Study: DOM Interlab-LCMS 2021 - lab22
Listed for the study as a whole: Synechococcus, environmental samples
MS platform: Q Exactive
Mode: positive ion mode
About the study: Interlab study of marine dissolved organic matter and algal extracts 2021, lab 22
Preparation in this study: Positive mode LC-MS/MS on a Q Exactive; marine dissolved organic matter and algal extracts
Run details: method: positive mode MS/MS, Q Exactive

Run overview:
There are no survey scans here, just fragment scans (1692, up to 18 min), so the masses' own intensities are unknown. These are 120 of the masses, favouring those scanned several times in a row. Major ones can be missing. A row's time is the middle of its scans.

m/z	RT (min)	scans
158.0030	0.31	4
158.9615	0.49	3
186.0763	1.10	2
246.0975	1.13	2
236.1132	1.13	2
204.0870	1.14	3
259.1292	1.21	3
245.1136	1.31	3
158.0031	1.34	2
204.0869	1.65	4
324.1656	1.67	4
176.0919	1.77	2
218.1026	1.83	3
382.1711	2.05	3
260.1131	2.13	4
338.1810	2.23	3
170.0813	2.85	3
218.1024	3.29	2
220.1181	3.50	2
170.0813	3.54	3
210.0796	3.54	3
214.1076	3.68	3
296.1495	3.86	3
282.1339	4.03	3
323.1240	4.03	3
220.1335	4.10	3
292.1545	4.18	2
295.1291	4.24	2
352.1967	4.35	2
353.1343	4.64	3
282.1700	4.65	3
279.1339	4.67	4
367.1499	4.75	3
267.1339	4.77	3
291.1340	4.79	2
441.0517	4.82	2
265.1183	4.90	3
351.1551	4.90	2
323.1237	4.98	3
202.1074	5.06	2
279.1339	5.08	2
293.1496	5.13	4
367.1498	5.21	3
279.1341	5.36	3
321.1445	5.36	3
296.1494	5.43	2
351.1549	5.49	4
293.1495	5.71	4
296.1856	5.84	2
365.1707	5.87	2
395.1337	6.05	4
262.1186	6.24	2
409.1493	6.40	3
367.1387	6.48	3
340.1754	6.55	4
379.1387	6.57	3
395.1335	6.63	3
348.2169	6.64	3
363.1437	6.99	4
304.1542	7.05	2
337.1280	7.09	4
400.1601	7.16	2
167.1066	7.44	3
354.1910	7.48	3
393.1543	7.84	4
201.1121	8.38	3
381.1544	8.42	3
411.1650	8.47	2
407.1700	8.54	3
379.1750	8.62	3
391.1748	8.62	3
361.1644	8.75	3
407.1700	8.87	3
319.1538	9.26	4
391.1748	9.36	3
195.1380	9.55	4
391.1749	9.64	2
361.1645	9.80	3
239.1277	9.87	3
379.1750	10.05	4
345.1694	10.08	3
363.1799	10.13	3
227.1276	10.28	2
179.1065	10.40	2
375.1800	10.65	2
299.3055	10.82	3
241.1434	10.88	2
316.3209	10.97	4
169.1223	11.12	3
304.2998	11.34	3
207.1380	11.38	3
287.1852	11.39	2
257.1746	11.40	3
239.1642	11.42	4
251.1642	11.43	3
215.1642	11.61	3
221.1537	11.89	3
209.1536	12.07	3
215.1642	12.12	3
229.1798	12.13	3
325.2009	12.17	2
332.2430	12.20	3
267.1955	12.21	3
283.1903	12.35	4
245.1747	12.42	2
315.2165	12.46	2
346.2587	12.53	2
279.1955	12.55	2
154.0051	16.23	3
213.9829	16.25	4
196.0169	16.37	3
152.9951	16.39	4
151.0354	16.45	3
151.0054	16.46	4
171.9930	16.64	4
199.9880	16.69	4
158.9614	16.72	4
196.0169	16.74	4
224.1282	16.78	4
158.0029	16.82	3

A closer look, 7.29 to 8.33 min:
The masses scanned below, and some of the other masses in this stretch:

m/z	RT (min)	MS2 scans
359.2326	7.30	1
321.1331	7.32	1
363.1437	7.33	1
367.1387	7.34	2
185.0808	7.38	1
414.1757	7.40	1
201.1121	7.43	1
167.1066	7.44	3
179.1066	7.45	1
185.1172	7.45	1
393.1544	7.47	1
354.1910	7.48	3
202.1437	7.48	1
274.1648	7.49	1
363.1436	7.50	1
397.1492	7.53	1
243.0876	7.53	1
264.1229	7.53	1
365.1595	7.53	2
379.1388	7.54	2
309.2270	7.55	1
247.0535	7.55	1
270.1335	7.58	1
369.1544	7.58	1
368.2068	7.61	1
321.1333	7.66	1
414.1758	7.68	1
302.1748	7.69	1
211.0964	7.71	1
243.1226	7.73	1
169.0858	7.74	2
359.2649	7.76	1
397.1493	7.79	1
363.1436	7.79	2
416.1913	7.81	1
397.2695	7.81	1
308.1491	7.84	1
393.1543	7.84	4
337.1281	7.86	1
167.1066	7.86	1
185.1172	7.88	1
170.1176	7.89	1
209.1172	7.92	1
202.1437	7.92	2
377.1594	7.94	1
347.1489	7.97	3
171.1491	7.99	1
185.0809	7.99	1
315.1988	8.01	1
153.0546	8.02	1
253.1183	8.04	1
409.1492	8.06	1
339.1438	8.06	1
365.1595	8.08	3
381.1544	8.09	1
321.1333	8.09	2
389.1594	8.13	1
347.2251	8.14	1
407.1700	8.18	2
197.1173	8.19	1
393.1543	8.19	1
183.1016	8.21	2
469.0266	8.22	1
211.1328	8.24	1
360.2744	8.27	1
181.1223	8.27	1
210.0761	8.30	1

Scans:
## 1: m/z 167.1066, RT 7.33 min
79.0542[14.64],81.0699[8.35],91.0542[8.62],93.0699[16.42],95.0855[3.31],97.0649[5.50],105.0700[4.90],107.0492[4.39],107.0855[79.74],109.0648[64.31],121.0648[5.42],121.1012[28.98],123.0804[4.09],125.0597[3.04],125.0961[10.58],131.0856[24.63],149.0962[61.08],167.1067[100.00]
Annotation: Composition C10H15O2+; not identified further.
Fragment ions: 167.1067 = precursor | 149.0962 = C10H13O+ (loss of H2O) | 131.0856 = C10H11+ (loss of 2 H2O) | 125.0961 = C8H13O+ (loss of C2H2O) | 123.0804 = C8H11O+ (loss of C2H4O) | 121.1012 = C9H13+ (loss of CH2O2) | 121.0648 = C8H9O+ (loss of C2H6O) | 109.0648 = C7H9O+ (loss of C3H6O) | 107.0855 = C8H11+ (loss of C2H4O2) | 107.0492 = C7H7O+ (loss of C3H8O) | 105.0700 = C8H9+ (loss of C2H6O2) | 97.0649 = C6H9O+ (loss of C4H6O) | 95.0855 = C7H11+ (loss of C3H4O2) | 93.0699 = C7H9+ (loss of C3H6O2) | 91.0542 = C7H7+ (loss of C3H8O2) | 81.0699 = C6H9+ (loss of C4H6O2) | 79.0542 = C6H7+ (loss of C4H8O2)

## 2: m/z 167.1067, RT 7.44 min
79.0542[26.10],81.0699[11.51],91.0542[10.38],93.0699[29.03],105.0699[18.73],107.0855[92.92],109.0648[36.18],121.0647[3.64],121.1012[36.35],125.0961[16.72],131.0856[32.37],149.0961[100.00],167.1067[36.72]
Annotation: Composition C10H15O2+; not identified further. May be an in-source fragment.
Fragment ions: 167.1067 = precursor | 149.0961 = C10H13O+ (loss of H2O) | 131.0856 = C10H11+ (loss of 2 H2O) | 125.0961 = C8H13O+ (loss of C2H2O) | 121.1012 = C9H13+ (loss of CH2O2) | 109.0648 = C7H9O+ (loss of C3H6O) | 107.0855 = C8H11+ (loss of C2H4O2) | 105.0699 = C8H9+ (loss of C2H6O2) | 93.0699 = C7H9+ (loss of C3H6O2) | 91.0542 = C7H7+ (loss of C3H8O2) | 81.0699 = C6H9+ (loss of C4H6O2) | 79.0542 = C6H7+ (loss of C4H8O2)

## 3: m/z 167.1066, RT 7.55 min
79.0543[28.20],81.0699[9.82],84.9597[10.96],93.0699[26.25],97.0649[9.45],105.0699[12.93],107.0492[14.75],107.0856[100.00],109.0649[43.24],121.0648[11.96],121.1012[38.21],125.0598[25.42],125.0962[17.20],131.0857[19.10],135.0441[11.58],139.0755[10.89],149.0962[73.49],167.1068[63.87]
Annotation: Composition C10H15O2+; not identified further. May be an in-source fragment.
Fragment ions: 167.1068 = precursor | 149.0962 = C10H13O+ (loss of H2O) | 139.0755 = C8H11O2+ (loss of C2H4) | 131.0857 = C10H11+ (loss of 2 H2O) | 125.0962 = C8H13O+ (loss of C2H2O) | 125.0598 = C7H9O2+ (loss of C3H6) | 121.1012 = C9H13+ (loss of CH2O2) | 121.0648 = C8H9O+ (loss of C2H6O) | 109.0649 = C7H9O+ (loss of C3H6O) | 107.0856 = C8H11+ (loss of C2H4O2) | 107.0492 = C7H7O+ (loss of C3H8O) | 105.0699 = C8H9+ (loss of C2H6O2) | 97.0649 = C6H9O+ (loss of C4H6O) | 93.0699 = C7H9+ (loss of C3H6O2) | 81.0699 = C6H9+ (loss of C4H6O2) | 79.0543 = C6H7+ (loss of C4H8O2)

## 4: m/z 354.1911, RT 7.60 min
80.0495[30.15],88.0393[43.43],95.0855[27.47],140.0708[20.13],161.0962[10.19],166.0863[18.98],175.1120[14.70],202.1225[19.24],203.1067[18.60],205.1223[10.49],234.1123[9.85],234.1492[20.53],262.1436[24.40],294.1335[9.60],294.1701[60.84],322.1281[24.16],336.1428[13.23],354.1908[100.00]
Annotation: Ion C18H28NO6+, likely [M+H]+ of C18H27NO6; structure open.
Fragment ions: 354.1908 = precursor | 294.1701 = C16H24NO4+ (loss of C2H4O2) | 294.1335 = C15H20NO5+ (loss of C3H8O) | 262.1436 = C15H20NO3+ (loss of C3H8O3) | 234.1492 = C14H20NO2+ | 234.1123 = C13H16NO3+ | 205.1223 = C13H17O2+ | 203.1067 = C13H15O2+ | 202.1225 = C13H16NO+ | 175.1120 = C12H15O+ | 166.0863 = C9H12NO2+ | 161.0962 = C11H13O+ | 140.0708 = C7H10NO2+ | 95.0855 = C7H11+ | 88.0393 = C3H6NO2+ | 80.0495 = C5H6N+
Candidates for C18H27NO6 [M+H]+, with the chance of each: COC(=O)CC1C(C(C)=CC=CC(C)C(=O)OC)CNC1C(=O)OC (in silico) (14%) | something else (86%)

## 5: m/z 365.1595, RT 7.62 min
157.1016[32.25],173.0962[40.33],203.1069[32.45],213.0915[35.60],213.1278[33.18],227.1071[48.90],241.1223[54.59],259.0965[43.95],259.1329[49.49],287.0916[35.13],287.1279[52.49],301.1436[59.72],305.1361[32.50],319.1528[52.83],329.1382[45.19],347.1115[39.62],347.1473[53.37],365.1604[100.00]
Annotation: Ion C19H25O7+, likely [M+H]+ of C19H24O7; structure open.
Fragment ions: 365.1604 = precursor | 329.1382 = C19H21O5+ (loss of 2 H2O) | 301.1436 = C18H21O4+ (loss of CH2O2 + H2O) | 287.1279 = C17H19O4+ (loss of C2H6O3) | 287.0916 = C16H15O5+ | 259.1329 = C16H19O3+ | 259.0965 = C15H15O4+ | 241.1223 = C16H17O2+ | 227.1071 = C15H15O2+ | 213.1278 = C15H17O+ | 213.0915 = C14H13O2+ | 203.1069 = C13H15O2+ | 173.0962 = C12H13O+ | 157.1016 = C12H13+

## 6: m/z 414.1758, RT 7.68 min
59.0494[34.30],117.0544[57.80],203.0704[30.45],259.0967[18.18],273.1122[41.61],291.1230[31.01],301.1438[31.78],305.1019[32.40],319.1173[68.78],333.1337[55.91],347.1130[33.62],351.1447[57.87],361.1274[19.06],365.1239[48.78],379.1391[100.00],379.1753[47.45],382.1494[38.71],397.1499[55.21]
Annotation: Composition C19H28NO9+; not identified further.
Fragment ions: 397.1499 = C19H25O9+ (loss of NH3) | 382.1494 = C18H24NO8+ (loss of CH4O) | 379.1391 = C19H23O8+ (loss of H2O + NH3) | 365.1239 = C18H21O8+ | 361.1274 = C19H21O7+ (loss of 2 H2O + NH3) | 351.1447 = C18H23O7+ (loss of CH5NO2) | 347.1130 = C18H19O7+ | 333.1337 = C18H21O6+ | 319.1173 = C17H19O6+ | 305.1019 = C16H17O6+ | 301.1438 = C18H21O4+ | 291.1230 = C16H19O5+ | 273.1122 = C16H17O4+ | 203.0704 = C12H11O3+ | 117.0544 = C5H9O3+ | 59.0494 = C3H7O+

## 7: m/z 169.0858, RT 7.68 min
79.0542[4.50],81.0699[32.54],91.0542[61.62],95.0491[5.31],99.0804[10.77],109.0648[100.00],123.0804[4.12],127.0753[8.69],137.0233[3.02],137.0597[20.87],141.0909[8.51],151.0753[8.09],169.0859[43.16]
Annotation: Composition C9H13O3+; not identified further.
Fragment ions: 169.0859 = precursor | 151.0753 = C9H11O2+ (loss of H2O) | 141.0909 = C8H13O2+ (loss of CO) | 137.0597 = C8H9O2+ (loss of CH4O) | 127.0753 = C7H11O2+ (loss of C2H2O) | 123.0804 = C8H11O+ (loss of CH2O2) | 109.0648 = C7H9O+ (loss of C2H4O2) | 99.0804 = C6H11O+ (loss of C3H2O2) | 95.0491 = C6H7O+ (loss of C3H6O2) | 91.0542 = C7H7+ (loss of C2H6O3) | 81.0699 = C6H9+ (loss of C3H4O3) | 79.0542 = C6H7+ (loss of C3H6O3)

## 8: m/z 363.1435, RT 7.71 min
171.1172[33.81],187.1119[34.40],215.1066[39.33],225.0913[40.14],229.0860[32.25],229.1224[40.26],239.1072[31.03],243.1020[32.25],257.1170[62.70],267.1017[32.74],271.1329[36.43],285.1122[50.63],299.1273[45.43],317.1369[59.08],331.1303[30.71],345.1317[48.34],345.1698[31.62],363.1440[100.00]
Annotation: Ion C19H23O7+, likely [M+H]+ of C19H22O7; structure open.
Fragment ions: 363.1440 = precursor | 299.1273 = C18H19O4+ (loss of CH2O2 + H2O) | 285.1122 = C17H17O4+ (loss of C2H6O3) | 271.1329 = C17H19O3+ (loss of C2H4O4) | 267.1017 = C17H15O3+ | 257.1170 = C16H17O3+ | 243.1020 = C15H15O3+ | 239.1072 = C16H15O2+ | 229.1224 = C15H17O2+ | 229.0860 = C14H13O3+ | 225.0913 = C15H13O2+ | 215.1066 = C14H15O2+ | 187.1119 = C13H15O+ | 171.1172 = C13H15+

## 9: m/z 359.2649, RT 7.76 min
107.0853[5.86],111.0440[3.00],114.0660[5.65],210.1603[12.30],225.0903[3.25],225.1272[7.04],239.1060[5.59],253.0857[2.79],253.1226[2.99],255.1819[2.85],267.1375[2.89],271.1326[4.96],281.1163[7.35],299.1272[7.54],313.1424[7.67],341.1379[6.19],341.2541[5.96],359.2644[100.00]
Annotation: Mass differences fit H2O to 341.2541. By mass alone: 114.0660 C4H8N3O+, 111.0440 C6H7O2+, 107.0853 C8H11+. Formula: undetermined. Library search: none.

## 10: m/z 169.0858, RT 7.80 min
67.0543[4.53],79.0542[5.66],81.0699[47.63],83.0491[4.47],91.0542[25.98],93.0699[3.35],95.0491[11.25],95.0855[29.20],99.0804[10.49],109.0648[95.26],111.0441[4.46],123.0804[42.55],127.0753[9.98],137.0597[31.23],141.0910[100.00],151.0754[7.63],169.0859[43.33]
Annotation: Composition C9H13O3+; not identified further.
Fragment ions: 169.0859 = precursor | 151.0754 = C9H11O2+ (loss of H2O) | 141.0910 = C8H13O2+ (loss of CO) | 137.0597 = C8H9O2+ (loss of CH4O) | 127.0753 = C7H11O2+ (loss of C2H2O) | 123.0804 = C8H11O+ (loss of CH2O2) | 111.0441 = C6H7O2+ (loss of C3H6O) | 109.0648 = C7H9O+ (loss of C2H4O2) | 99.0804 = C6H11O+ (loss of C3H2O2) | 95.0855 = C7H11+ (loss of C2H2O3) | 95.0491 = C6H7O+ (loss of C3H6O2) | 91.0542 = C7H7+ (loss of C2H6O3) | 83.0491 = C5H7O+ (loss of C4H6O2) | 81.0699 = C6H9+ (loss of C3H4O3) | 79.0542 = C6H7+ (loss of C3H6O3) | 67.0543 = C5H7+

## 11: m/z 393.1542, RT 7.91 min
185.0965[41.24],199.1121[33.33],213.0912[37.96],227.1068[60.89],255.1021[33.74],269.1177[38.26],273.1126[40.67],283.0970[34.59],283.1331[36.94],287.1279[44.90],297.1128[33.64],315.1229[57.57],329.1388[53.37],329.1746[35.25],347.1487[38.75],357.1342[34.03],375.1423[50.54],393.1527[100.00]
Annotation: Ion C20H25O8+, likely [M+H]+ of C20H24O8; structure open.
Fragment ions: 393.1527 = precursor | 357.1342 = C20H21O6+ (loss of 2 H2O) | 347.1487 = C19H23O6+ (loss of CH2O2) | 329.1388 = C19H21O5+ (loss of CH2O2 + H2O) | 315.1229 = C18H19O5+ (loss of C2H6O3) | 297.1128 = C18H17O4+ | 287.1279 = C17H19O4+ | 283.1331 = C18H19O3+ | 283.0970 = C17H15O4+ | 273.1126 = C16H17O4+ | 269.1177 = C17H17O3+ | 255.1021 = C16H15O3+ | 227.1068 = C15H15O2+ | 213.0912 = C14H13O2+ | 199.1121 = C14H15O+ | 185.0965 = C13H13O+

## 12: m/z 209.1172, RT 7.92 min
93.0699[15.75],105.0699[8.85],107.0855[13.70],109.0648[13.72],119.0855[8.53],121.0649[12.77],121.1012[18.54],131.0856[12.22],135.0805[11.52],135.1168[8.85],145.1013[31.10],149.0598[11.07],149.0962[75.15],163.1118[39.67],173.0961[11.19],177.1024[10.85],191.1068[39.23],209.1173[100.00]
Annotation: Composition C12H17O3+; not identified further.
Fragment ions: 209.1173 = precursor | 191.1068 = C12H15O2+ (loss of H2O) | 173.0961 = C12H13O+ (loss of 2 H2O) | 163.1118 = C11H15O+ (loss of CH2O2) | 149.0962 = C10H13O+ (loss of C2H4O2) | 149.0598 = C9H9O2+ (loss of C3H8O) | 145.1013 = C11H13+ (loss of CH2O2 + H2O) | 135.1168 = C10H15+ (loss of C2H2O3) | 135.0805 = C9H11O+ (loss of C3H6O2) | 131.0856 = C10H11+ (loss of C2H6O3) | 121.1012 = C9H13+ (loss of C3H4O3) | 121.0649 = C8H9O+ (loss of C4H8O2) | 119.0855 = C9H11+ (loss of C3H6O3) | 109.0648 = C7H9O+ | 107.0855 = C8H11+ | 105.0699 = C8H9+ | 93.0699 = C7H9+

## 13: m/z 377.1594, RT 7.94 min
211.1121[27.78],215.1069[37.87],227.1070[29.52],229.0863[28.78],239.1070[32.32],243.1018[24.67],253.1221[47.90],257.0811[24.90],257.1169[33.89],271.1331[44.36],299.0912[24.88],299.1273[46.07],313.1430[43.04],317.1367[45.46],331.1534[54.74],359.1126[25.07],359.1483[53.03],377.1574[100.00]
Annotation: Composition C20H25O7+; not identified further.
Fragment ions: 377.1574 = precursor | 359.1483 = C20H23O6+ (loss of H2O) | 331.1534 = C19H23O5+ (loss of CH2O2) | 313.1430 = C19H21O4+ (loss of CH2O2 + H2O) | 299.1273 = C18H19O4+ (loss of C2H6O3) | 299.0912 = C17H15O5+ | 271.1331 = C17H19O3+ | 257.1169 = C16H17O3+ | 257.0811 = C15H13O4+ | 253.1221 = C17H17O2+ | 243.1018 = C15H15O3+ | 239.1070 = C16H15O2+ | 229.0863 = C14H13O3+ | 227.1070 = C15H15O2+ | 215.1069 = C14H15O2+ | 211.1121 = C15H15O+

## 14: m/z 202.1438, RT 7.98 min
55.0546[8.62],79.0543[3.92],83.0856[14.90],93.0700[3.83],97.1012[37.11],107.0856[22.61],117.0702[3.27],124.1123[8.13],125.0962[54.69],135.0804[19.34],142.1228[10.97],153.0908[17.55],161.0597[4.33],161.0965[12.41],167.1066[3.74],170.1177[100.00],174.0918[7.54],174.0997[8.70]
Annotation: Ion C10H20NO3+, likely [M+H]+ of C10H19NO3; structure open. Class: Fatty Acyls.
Fragment ions: 170.1177 = C9H16NO2+ (loss of CH4O) | 153.0908 = C9H13O2+ | 142.1228 = C8H16NO+ (loss of C2H4O2) | 135.0804 = C9H11O+ | 125.0962 = C8H13O+ (loss of C2H7NO2) | 124.1123 = C8H14N+ (loss of C2H6O3) | 107.0856 = C8H11+ | 97.1012 = C7H13+ | 83.0856 = C6H11+ | 55.0546 = C4H7+
Candidates for C10H19NO3 [M+H]+, with the chance of each: methyl 9-amino-9-oxononanoate, COC(=O)CCCCCCCC(N)=O (42%) | 10-amino-10-oxodecanoic acid, NC(=O)CCCCCCCCC(=O)O (3%) | 8-amino-3,6-dimethyl-8-oxooctanoic acid, CC(CCC(C)CC(=O)O)CC(N)=O (3%) | something else (52%)

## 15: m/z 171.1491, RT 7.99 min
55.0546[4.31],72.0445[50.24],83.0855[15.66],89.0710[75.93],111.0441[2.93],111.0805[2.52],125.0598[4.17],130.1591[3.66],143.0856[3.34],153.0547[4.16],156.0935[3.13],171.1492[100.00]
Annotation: Ion C9H19N2O+, likely [M+H]+ of C9H18N2O; structure open.
Fragment ions: 171.1492 = precursor | 89.0710 = C3H9N2O+ (loss of C6H10) | 83.0855 = C6H11+ (loss of C3H8N2O) | 72.0445 = C3H6NO+ (loss of C6H13N) | 55.0546 = C4H7+
Candidates for C9H18N2O [M+H]+, with the chance of each: 3-Cyclohexyl-1,1-dimethylurea, CN(C)C(=O)NC1CCCCC1 (49%) | something else (51%)

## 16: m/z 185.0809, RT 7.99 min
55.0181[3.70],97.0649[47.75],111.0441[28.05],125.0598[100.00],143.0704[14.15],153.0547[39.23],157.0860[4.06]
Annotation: Composition C9H13O4+; not identified further.
Fragment ions: 157.0860 = C8H13O3+ (loss of CO) | 153.0547 = C8H9O3+ (loss of CH4O) | 143.0704 = C7H11O3+ (loss of C2H2O) | 125.0598 = C7H9O2+ (loss of C2H4O2) | 111.0441 = C6H7O2+ (loss of C3H6O2) | 97.0649 = C6H9O+ (loss of C3H4O3)

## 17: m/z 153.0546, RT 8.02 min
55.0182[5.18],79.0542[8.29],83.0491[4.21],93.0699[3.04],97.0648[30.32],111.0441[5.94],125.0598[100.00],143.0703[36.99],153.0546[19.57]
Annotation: Composition C8H9O3+; not identified further.
Fragment ions: 153.0546 = precursor | 125.0598 = C7H9O2+ (loss of CO) | 111.0441 = C6H7O2+ (loss of C2H2O) | 97.0648 = C6H9O+ (loss of C2O2) | 83.0491 = C5H7O+ (loss of C3H2O2) | 79.0542 = C6H7+ (loss of C2H2O3) | 55.0182 = C3H3O+ (loss of C5H6O2)

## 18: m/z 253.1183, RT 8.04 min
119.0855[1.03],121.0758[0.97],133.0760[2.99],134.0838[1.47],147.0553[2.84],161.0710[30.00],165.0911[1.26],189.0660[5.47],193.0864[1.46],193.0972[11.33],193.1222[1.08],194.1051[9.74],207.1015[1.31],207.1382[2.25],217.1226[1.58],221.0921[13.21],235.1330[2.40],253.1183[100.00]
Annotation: Ion C12H17N2O4+, likely [M+H]+ of C12H16N2O4; structure open.
Fragment ions: 253.1183 = precursor | 221.0921 = C11H13N2O3+ (loss of CH4O) | 194.1051 = C10H14N2O2+• | 193.0972 = C10H13N2O2+ (loss of C2H4O2) | 193.0864 = C11H13O3+ (loss of CH4N2O) | 189.0660 = C10H9N2O2+ | 165.0911 = C10H13O2+ (loss of C2H4N2O2) | 161.0710 = C9H9N2O+ (loss of C3H8O3) | 147.0553 = C8H7N2O+ | 133.0760 = C8H9N2+
Candidates for C12H16N2O4 [M+H]+, with the chance of each: methyl 3-[5-(3-methoxy-3-oxopropyl)pyrazin-2-yl]propanoate, COC(=O)CCc1cnc(CCC(=O)OC)cn1 (11%) | something else (89%)

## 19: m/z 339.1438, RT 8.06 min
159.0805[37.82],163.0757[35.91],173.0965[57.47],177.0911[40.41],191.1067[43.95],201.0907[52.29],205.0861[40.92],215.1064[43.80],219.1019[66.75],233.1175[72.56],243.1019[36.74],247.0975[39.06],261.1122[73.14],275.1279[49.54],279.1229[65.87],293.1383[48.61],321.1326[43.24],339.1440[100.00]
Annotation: Ion C17H23O7+, likely [M+H]+ of C17H22O7; structure open.
Fragment ions: 339.1440 = precursor | 321.1326 = C17H21O6+ (loss of H2O) | 293.1383 = C16H21O5+ (loss of CH2O2) | 279.1229 = C15H19O5+ (loss of C2H4O2) | 275.1279 = C16H19O4+ (loss of CH2O2 + H2O) | 261.1122 = C15H17O4+ (loss of C2H6O3) | 247.0975 = C14H15O4+ (loss of C3H8O3) | 243.1019 = C15H15O3+ | 233.1175 = C14H17O3+ | 219.1019 = C13H15O3+ | 215.1064 = C14H15O2+ | 205.0861 = C12H13O3+ | 201.0907 = C13H13O2+ | 191.1067 = C12H15O2+ | 177.0911 = C11H13O2+ | 173.0965 = C12H13O+ | 163.0757 = C10H11O2+ | 159.0805 = C11H11O+

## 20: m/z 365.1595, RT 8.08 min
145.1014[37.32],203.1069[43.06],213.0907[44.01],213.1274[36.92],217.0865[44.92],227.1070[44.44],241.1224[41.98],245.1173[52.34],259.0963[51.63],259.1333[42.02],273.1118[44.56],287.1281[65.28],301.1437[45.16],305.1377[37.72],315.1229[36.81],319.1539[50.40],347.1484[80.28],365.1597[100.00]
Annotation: Ion C19H25O7+, likely [M+H]+ of C19H24O7; structure open.
Fragment ions: 365.1597 = precursor | 347.1484 = C19H23O6+ (loss of H2O) | 319.1539 = C18H23O5+ (loss of CH2O2) | 315.1229 = C18H19O5+ | 305.1377 = C17H21O5+ (loss of C2H4O2) | 301.1437 = C18H21O4+ (loss of CH2O2 + H2O) | 287.1281 = C17H19O4+ (loss of C2H6O3) | 273.1118 = C16H17O4+ (loss of C3H8O3) | 259.1333 = C16H19O3+ | 259.0963 = C15H15O4+ | 245.1173 = C15H17O3+ | 241.1224 = C16H17O2+ | 227.1070 = C15H15O2+ | 217.0865 = C13H13O3+ | 213.1274 = C15H17O+ | 213.0907 = C14H13O2+ | 203.1069 = C13H15O2+ | 145.1014 = C11H13+

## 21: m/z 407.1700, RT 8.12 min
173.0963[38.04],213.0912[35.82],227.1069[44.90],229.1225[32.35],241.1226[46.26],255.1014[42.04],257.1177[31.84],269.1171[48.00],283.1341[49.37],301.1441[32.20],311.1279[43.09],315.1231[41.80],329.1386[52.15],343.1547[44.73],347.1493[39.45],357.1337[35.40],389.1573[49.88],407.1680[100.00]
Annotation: Ion C21H27O8+, likely [M+H]+ of C21H26O8; structure open.
Fragment ions: 407.1680 = precursor | 357.1337 = C20H21O6+ | 347.1493 = C19H23O6+ (loss of C2H4O2) | 343.1547 = C20H23O5+ (loss of CH2O2 + H2O) | 329.1386 = C19H21O5+ (loss of C2H6O3) | 315.1231 = C18H19O5+ (loss of C3H8O3) | 311.1279 = C19H19O4+ | 301.1441 = C18H21O4+ | 269.1171 = C17H17O3+ | 257.1177 = C16H17O3+ | 255.1014 = C16H15O3+ | 241.1226 = C16H17O2+ | 229.1225 = C15H17O2+ | 227.1069 = C15H15O2+ | 213.0912 = C14H13O2+ | 173.0963 = C12H13O+

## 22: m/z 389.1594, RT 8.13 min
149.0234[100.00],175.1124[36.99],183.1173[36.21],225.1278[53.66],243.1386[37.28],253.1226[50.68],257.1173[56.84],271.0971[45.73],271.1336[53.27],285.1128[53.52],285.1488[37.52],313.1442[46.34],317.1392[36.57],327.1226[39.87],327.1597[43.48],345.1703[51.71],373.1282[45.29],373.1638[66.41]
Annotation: Tentative composition C21H25O7+.
Fragment ions: 373.1282 = C20H21O7+ (loss of CH4) | 345.1703 = C20H25O5+ (loss of CO2) | 327.1597 = C20H23O4+ (loss of CH2O3) | 327.1226 = C19H19O5+ (loss of C2H6O2) | 317.1392 = C18H21O5+ (loss of C3H4O2) | 313.1442 = C19H21O4+ (loss of C2H4O3) | 285.1488 = C18H21O3+ | 285.1128 = C17H17O4+ | 271.1336 = C17H19O3+ | 271.0971 = C16H15O4+ | 257.1173 = C16H17O3+ | 253.1226 = C17H17O2+ | 243.1386 = C16H19O2+ | 225.1278 = C16H17O+ | 183.1173 = C14H15+ | 175.1124 = C12H15O+ | 149.0234 = C8H5O3+

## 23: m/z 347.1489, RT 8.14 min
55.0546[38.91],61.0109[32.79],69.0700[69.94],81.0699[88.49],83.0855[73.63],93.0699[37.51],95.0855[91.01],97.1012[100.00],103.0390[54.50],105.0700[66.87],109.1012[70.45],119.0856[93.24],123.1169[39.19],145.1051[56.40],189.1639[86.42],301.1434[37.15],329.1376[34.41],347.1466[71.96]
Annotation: Composition C19H23O6+; not identified further.
Fragment ions: 347.1466 = precursor | 329.1376 = C19H21O5+ (loss of H2O) | 301.1434 = C18H21O4+ (loss of CH2O2) | 123.1169 = C9H15+ | 119.0856 = C9H11+ | 109.1012 = C8H13+ | 105.0700 = C8H9+ | 103.0390 = C4H7O3+ | 97.1012 = C7H13+ | 95.0855 = C7H11+ | 93.0699 = C7H9+ | 83.0855 = C6H11+ | 81.0699 = C6H9+ | 69.0700 = C5H9+ | 55.0546 = C4H7+

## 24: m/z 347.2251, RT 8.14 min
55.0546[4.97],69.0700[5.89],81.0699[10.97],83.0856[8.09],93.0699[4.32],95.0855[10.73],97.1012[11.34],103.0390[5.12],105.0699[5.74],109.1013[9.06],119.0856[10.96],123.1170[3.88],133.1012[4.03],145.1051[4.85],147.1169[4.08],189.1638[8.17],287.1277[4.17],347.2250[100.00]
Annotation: By mass alone: 147.1169 C11H15+, 133.1012 C10H13+, 123.1170 C9H15+, 119.0856 C9H11+, 109.1013 C8H13+, 105.0699 C8H9+, 103.0390 C4H7O3+, 97.1012 C7H13+, 95.0855 C7H11+, 93.0699 C7H9+, 83.0856 C6H11+, 81.0699 C6H9+, 69.0700 C5H9+, 55.0546 C4H7+. Ranked ion formulas (unconfirmed): C18H35O4S+, score 0.40. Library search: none.

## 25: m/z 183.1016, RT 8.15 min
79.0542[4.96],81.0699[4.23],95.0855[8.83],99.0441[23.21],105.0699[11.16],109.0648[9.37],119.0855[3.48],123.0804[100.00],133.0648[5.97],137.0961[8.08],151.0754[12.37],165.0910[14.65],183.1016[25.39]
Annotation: Composition C10H15O3+; not identified further.
Fragment ions: 183.1016 = precursor | 165.0910 = C10H13O2+ (loss of H2O) | 151.0754 = C9H11O2+ (loss of CH4O) | 137.0961 = C9H13O+ (loss of CH2O2) | 133.0648 = C9H9O+ | 123.0804 = C8H11O+ (loss of C2H4O2) | 109.0648 = C7H9O+ (loss of C3H6O2) | 105.0699 = C8H9+ (loss of C2H6O3) | 99.0441 = C5H7O2+ (loss of C5H8O) | 95.0855 = C7H11+ (loss of C3H4O3) | 81.0699 = C6H9+ | 79.0542 = C6H7+

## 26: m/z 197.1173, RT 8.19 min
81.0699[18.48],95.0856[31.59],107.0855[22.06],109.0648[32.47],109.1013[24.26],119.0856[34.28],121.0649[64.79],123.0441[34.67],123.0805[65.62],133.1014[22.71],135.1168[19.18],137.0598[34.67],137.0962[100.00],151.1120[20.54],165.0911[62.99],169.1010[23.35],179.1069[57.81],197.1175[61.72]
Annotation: Composition C11H17O3+; not identified further.
Fragment ions: 197.1175 = precursor | 179.1069 = C11H15O2+ (loss of H2O) | 165.0911 = C10H13O2+ (loss of CH4O) | 151.1120 = C10H15O+ (loss of CH2O2) | 137.0962 = C9H13O+ (loss of C2H4O2) | 137.0598 = C8H9O2+ (loss of C3H8O) | 135.1168 = C10H15+ (loss of CH2O3) | 133.1014 = C10H13+ (loss of CH2O2 + H2O) | 123.0805 = C8H11O+ (loss of C3H6O2) | 123.0441 = C7H7O2+ (loss of C4H10O) | 121.0649 = C8H9O+ (loss of C3H8O2) | 119.0856 = C9H11+ (loss of C2H6O3) | 109.1013 = C8H13+ (loss of C3H4O3) | 109.0648 = C7H9O+ (loss of C4H8O2) | 107.0855 = C8H11+ (loss of C3H6O3) | 95.0856 = C7H11+ | 81.0699 = C6H9+

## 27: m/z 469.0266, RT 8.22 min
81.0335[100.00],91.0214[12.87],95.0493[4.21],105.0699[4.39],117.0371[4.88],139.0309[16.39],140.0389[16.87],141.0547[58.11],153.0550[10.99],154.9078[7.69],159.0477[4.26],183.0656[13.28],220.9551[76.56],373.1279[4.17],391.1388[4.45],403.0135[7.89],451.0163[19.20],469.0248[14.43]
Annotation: Mass differences fit H2O to 451.0163. By mass alone: 153.0550 C8H9O3+, 141.0547 C7H9O3+, 81.0335 C5H5O+. Formula: undetermined. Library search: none.

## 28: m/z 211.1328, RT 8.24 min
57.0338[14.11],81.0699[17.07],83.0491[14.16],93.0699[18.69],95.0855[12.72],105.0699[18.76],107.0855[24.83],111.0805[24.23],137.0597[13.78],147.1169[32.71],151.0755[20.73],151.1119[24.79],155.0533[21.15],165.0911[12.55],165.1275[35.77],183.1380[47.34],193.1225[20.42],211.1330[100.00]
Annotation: Composition C12H19O3+; not identified further.
Fragment ions: 211.1330 = precursor | 193.1225 = C12H17O2+ (loss of H2O) | 183.1380 = C11H19O2+ (loss of CO) | 165.1275 = C11H17O+ (loss of CH2O2) | 165.0911 = C10H13O2+ (loss of C2H6O) | 151.1119 = C10H15O+ (loss of C2H4O2) | 151.0755 = C9H11O2+ (loss of C3H8O) | 147.1169 = C11H15+ (loss of CH2O2 + H2O) | 137.0597 = C8H9O2+ (loss of C4H10O) | 111.0805 = C7H11O+ | 107.0855 = C8H11+ | 105.0699 = C8H9+ | 95.0855 = C7H11+ | 93.0699 = C7H9+ | 83.0491 = C5H7O+ | 81.0699 = C6H9+ | 57.0338 = C3H5O+

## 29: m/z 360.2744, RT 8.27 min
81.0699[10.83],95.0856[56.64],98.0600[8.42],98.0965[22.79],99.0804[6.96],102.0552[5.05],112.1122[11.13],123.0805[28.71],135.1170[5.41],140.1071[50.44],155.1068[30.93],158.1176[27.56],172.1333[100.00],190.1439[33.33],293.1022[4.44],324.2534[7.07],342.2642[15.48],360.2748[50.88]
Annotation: Ion C19H38NO5+, likely [M+H]+ of C19H37NO5; structure open.
Fragment ions: 360.2748 = precursor | 342.2642 = C19H36NO4+ (loss of H2O) | 324.2534 = C19H34NO3+ (loss of 2 H2O) | 190.1439 = C9H20NO3+ | 172.1333 = C9H18NO2+ | 158.1176 = C8H16NO2+ | 155.1068 = C9H15O2+ | 140.1071 = C8H14NO+ | 135.1170 = C10H15+ | 123.0805 = C8H11O+ | 112.1122 = C7H14N+ | 102.0552 = C4H8NO2+ | 99.0804 = C6H11O+ | 98.0965 = C6H12N+ | 98.0600 = C5H8NO+ | 95.0856 = C7H11+ | 81.0699 = C6H9+

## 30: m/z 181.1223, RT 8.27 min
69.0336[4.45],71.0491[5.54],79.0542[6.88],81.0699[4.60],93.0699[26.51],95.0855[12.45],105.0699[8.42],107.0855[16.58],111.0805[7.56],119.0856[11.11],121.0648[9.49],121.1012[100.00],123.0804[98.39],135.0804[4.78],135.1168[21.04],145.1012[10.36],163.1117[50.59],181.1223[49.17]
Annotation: Composition C11H17O2+; not identified further.
Fragment ions: 181.1223 = precursor | 163.1117 = C11H15O+ (loss of H2O) | 145.1012 = C11H13+ (loss of 2 H2O) | 135.1168 = C10H15+ (loss of CH2O2) | 135.0804 = C9H11O+ (loss of C2H6O) | 123.0804 = C8H11O+ (loss of C3H6O) | 121.1012 = C9H13+ (loss of C2H4O2) | 121.0648 = C8H9O+ (loss of C3H8O) | 119.0856 = C9H11+ (loss of C2H6O2) | 111.0805 = C7H11O+ (loss of C4H6O) | 107.0855 = C8H11+ (loss of C3H6O2) | 105.0699 = C8H9+ (loss of C3H8O2) | 95.0855 = C7H11+ (loss of C4H6O2) | 93.0699 = C7H9+ (loss of C4H8O2) | 81.0699 = C6H9+ | 79.0542 = C6H7+ | 71.0491 = C4H7O+ | 69.0336 = C4H5O+

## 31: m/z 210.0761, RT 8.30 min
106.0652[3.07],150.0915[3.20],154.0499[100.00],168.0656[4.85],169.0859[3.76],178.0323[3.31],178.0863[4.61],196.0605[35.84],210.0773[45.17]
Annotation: Composition C10H12NO4+; not identified further.
Fragment ions: 210.0773 = precursor | 196.0605 = C9H10NO4+ (loss of CH2) | 168.0656 = C8H10NO3+ (loss of C2H2O) | 154.0499 = C7H8NO3+ (loss of C3H4O)

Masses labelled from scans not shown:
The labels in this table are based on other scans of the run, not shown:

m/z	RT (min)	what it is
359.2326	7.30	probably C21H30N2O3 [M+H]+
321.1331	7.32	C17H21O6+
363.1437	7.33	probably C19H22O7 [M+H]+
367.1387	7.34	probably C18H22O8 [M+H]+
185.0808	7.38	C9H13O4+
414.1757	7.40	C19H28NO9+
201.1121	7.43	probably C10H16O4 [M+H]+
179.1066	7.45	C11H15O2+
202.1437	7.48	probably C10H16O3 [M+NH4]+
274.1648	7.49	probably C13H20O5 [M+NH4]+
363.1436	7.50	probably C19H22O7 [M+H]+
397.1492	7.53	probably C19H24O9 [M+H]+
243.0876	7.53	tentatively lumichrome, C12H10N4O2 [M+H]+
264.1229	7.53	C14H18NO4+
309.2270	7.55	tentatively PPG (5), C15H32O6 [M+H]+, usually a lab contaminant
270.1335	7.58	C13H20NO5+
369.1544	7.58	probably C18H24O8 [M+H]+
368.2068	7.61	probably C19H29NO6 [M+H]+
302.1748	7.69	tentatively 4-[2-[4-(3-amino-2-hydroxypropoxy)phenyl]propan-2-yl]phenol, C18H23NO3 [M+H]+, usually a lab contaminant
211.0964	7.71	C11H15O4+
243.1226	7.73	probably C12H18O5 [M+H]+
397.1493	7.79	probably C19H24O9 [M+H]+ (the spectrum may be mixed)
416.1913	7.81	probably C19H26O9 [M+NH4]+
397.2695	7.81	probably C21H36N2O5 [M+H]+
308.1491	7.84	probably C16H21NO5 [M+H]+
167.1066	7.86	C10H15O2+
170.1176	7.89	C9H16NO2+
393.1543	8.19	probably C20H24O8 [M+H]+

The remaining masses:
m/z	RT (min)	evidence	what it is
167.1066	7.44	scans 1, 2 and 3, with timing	probably [M+H-H2O]+ of the molecule that gives 202.1437 (C10H16O3)
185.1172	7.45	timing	probably [M+H]+ of the molecule that gives 202.1437 (C10H16O3)
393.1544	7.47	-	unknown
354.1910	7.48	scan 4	probably C18H27NO6 [M+H]+
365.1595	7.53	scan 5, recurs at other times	probably C19H24O7 [M+H]+ (perhaps background, or a peak's tail)
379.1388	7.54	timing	probably [M+H-H2O]+ of the molecule that gives 397.1492 (C19H24O9)
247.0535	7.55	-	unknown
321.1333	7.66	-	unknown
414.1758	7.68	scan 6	C19H28NO9+
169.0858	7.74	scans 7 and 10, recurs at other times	C9H13O3+ (perhaps background, or a peak's tail)
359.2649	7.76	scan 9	unknown
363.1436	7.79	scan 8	probably C19H22O7 [M+H]+
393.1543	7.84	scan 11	probably C20H24O8 [M+H]+
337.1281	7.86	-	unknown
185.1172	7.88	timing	probably [M+H-NH3]+ of the molecule that gives 202.1437 (C10H19NO3)
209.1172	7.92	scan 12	C12H17O3+
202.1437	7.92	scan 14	probably C10H19NO3 [M+H]+
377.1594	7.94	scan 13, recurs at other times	C20H25O7+ (perhaps background, or a peak's tail)
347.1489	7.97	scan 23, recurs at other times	C19H23O6+ (perhaps background, or a peak's tail)
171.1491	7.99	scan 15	probably C9H18N2O [M+H]+
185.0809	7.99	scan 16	C9H13O4+
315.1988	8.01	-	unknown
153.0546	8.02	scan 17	C8H9O3+
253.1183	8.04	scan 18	probably C12H16N2O4 [M+H]+
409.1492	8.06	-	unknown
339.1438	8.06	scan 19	probably C17H22O7 [M+H]+
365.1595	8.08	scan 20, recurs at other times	probably C19H24O7 [M+H]+ (perhaps background, or a peak's tail)
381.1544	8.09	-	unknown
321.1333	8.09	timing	probably [M+H-H2O]+ of the molecule that gives 339.1438 (C17H22O7)
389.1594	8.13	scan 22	tentatively C21H25O7+
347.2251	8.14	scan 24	unknown
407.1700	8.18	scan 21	probably C21H26O8 [M+H]+
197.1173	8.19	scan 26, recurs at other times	C11H17O3+ (perhaps background, or a peak's tail)
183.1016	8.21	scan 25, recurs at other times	C10H15O3+ (perhaps background, or a peak's tail)
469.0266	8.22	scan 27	unknown
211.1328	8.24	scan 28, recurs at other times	C12H19O3+ (perhaps background, or a peak's tail)
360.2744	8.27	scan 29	probably C19H37NO5 [M+H]+
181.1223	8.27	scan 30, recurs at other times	C11H17O2+ (perhaps background, or a peak's tail)
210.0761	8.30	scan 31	C10H12NO4+

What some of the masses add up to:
- At 7.48 min, 3 masses probably come from one molecule, C10H16O3: 202.1437 [M+NH4]+, 185.1172 [M+H]+ and 167.1066 [M+H-H2O]+.
- At 7.53 min, 2 masses probably come from one molecule, C19H24O9: 397.1492 [M+H]+ and 379.1388 [M+H-H2O]+.
- At 7.92 min, 2 masses probably come from one molecule, C10H19NO3: 202.1437 [M+H]+ and 185.1172 [M+H-NH3]+.
- At 8.06 min, 2 masses probably come from one molecule, C17H22O7: 339.1438 [M+H]+ and 321.1333 [M+H-H2O]+.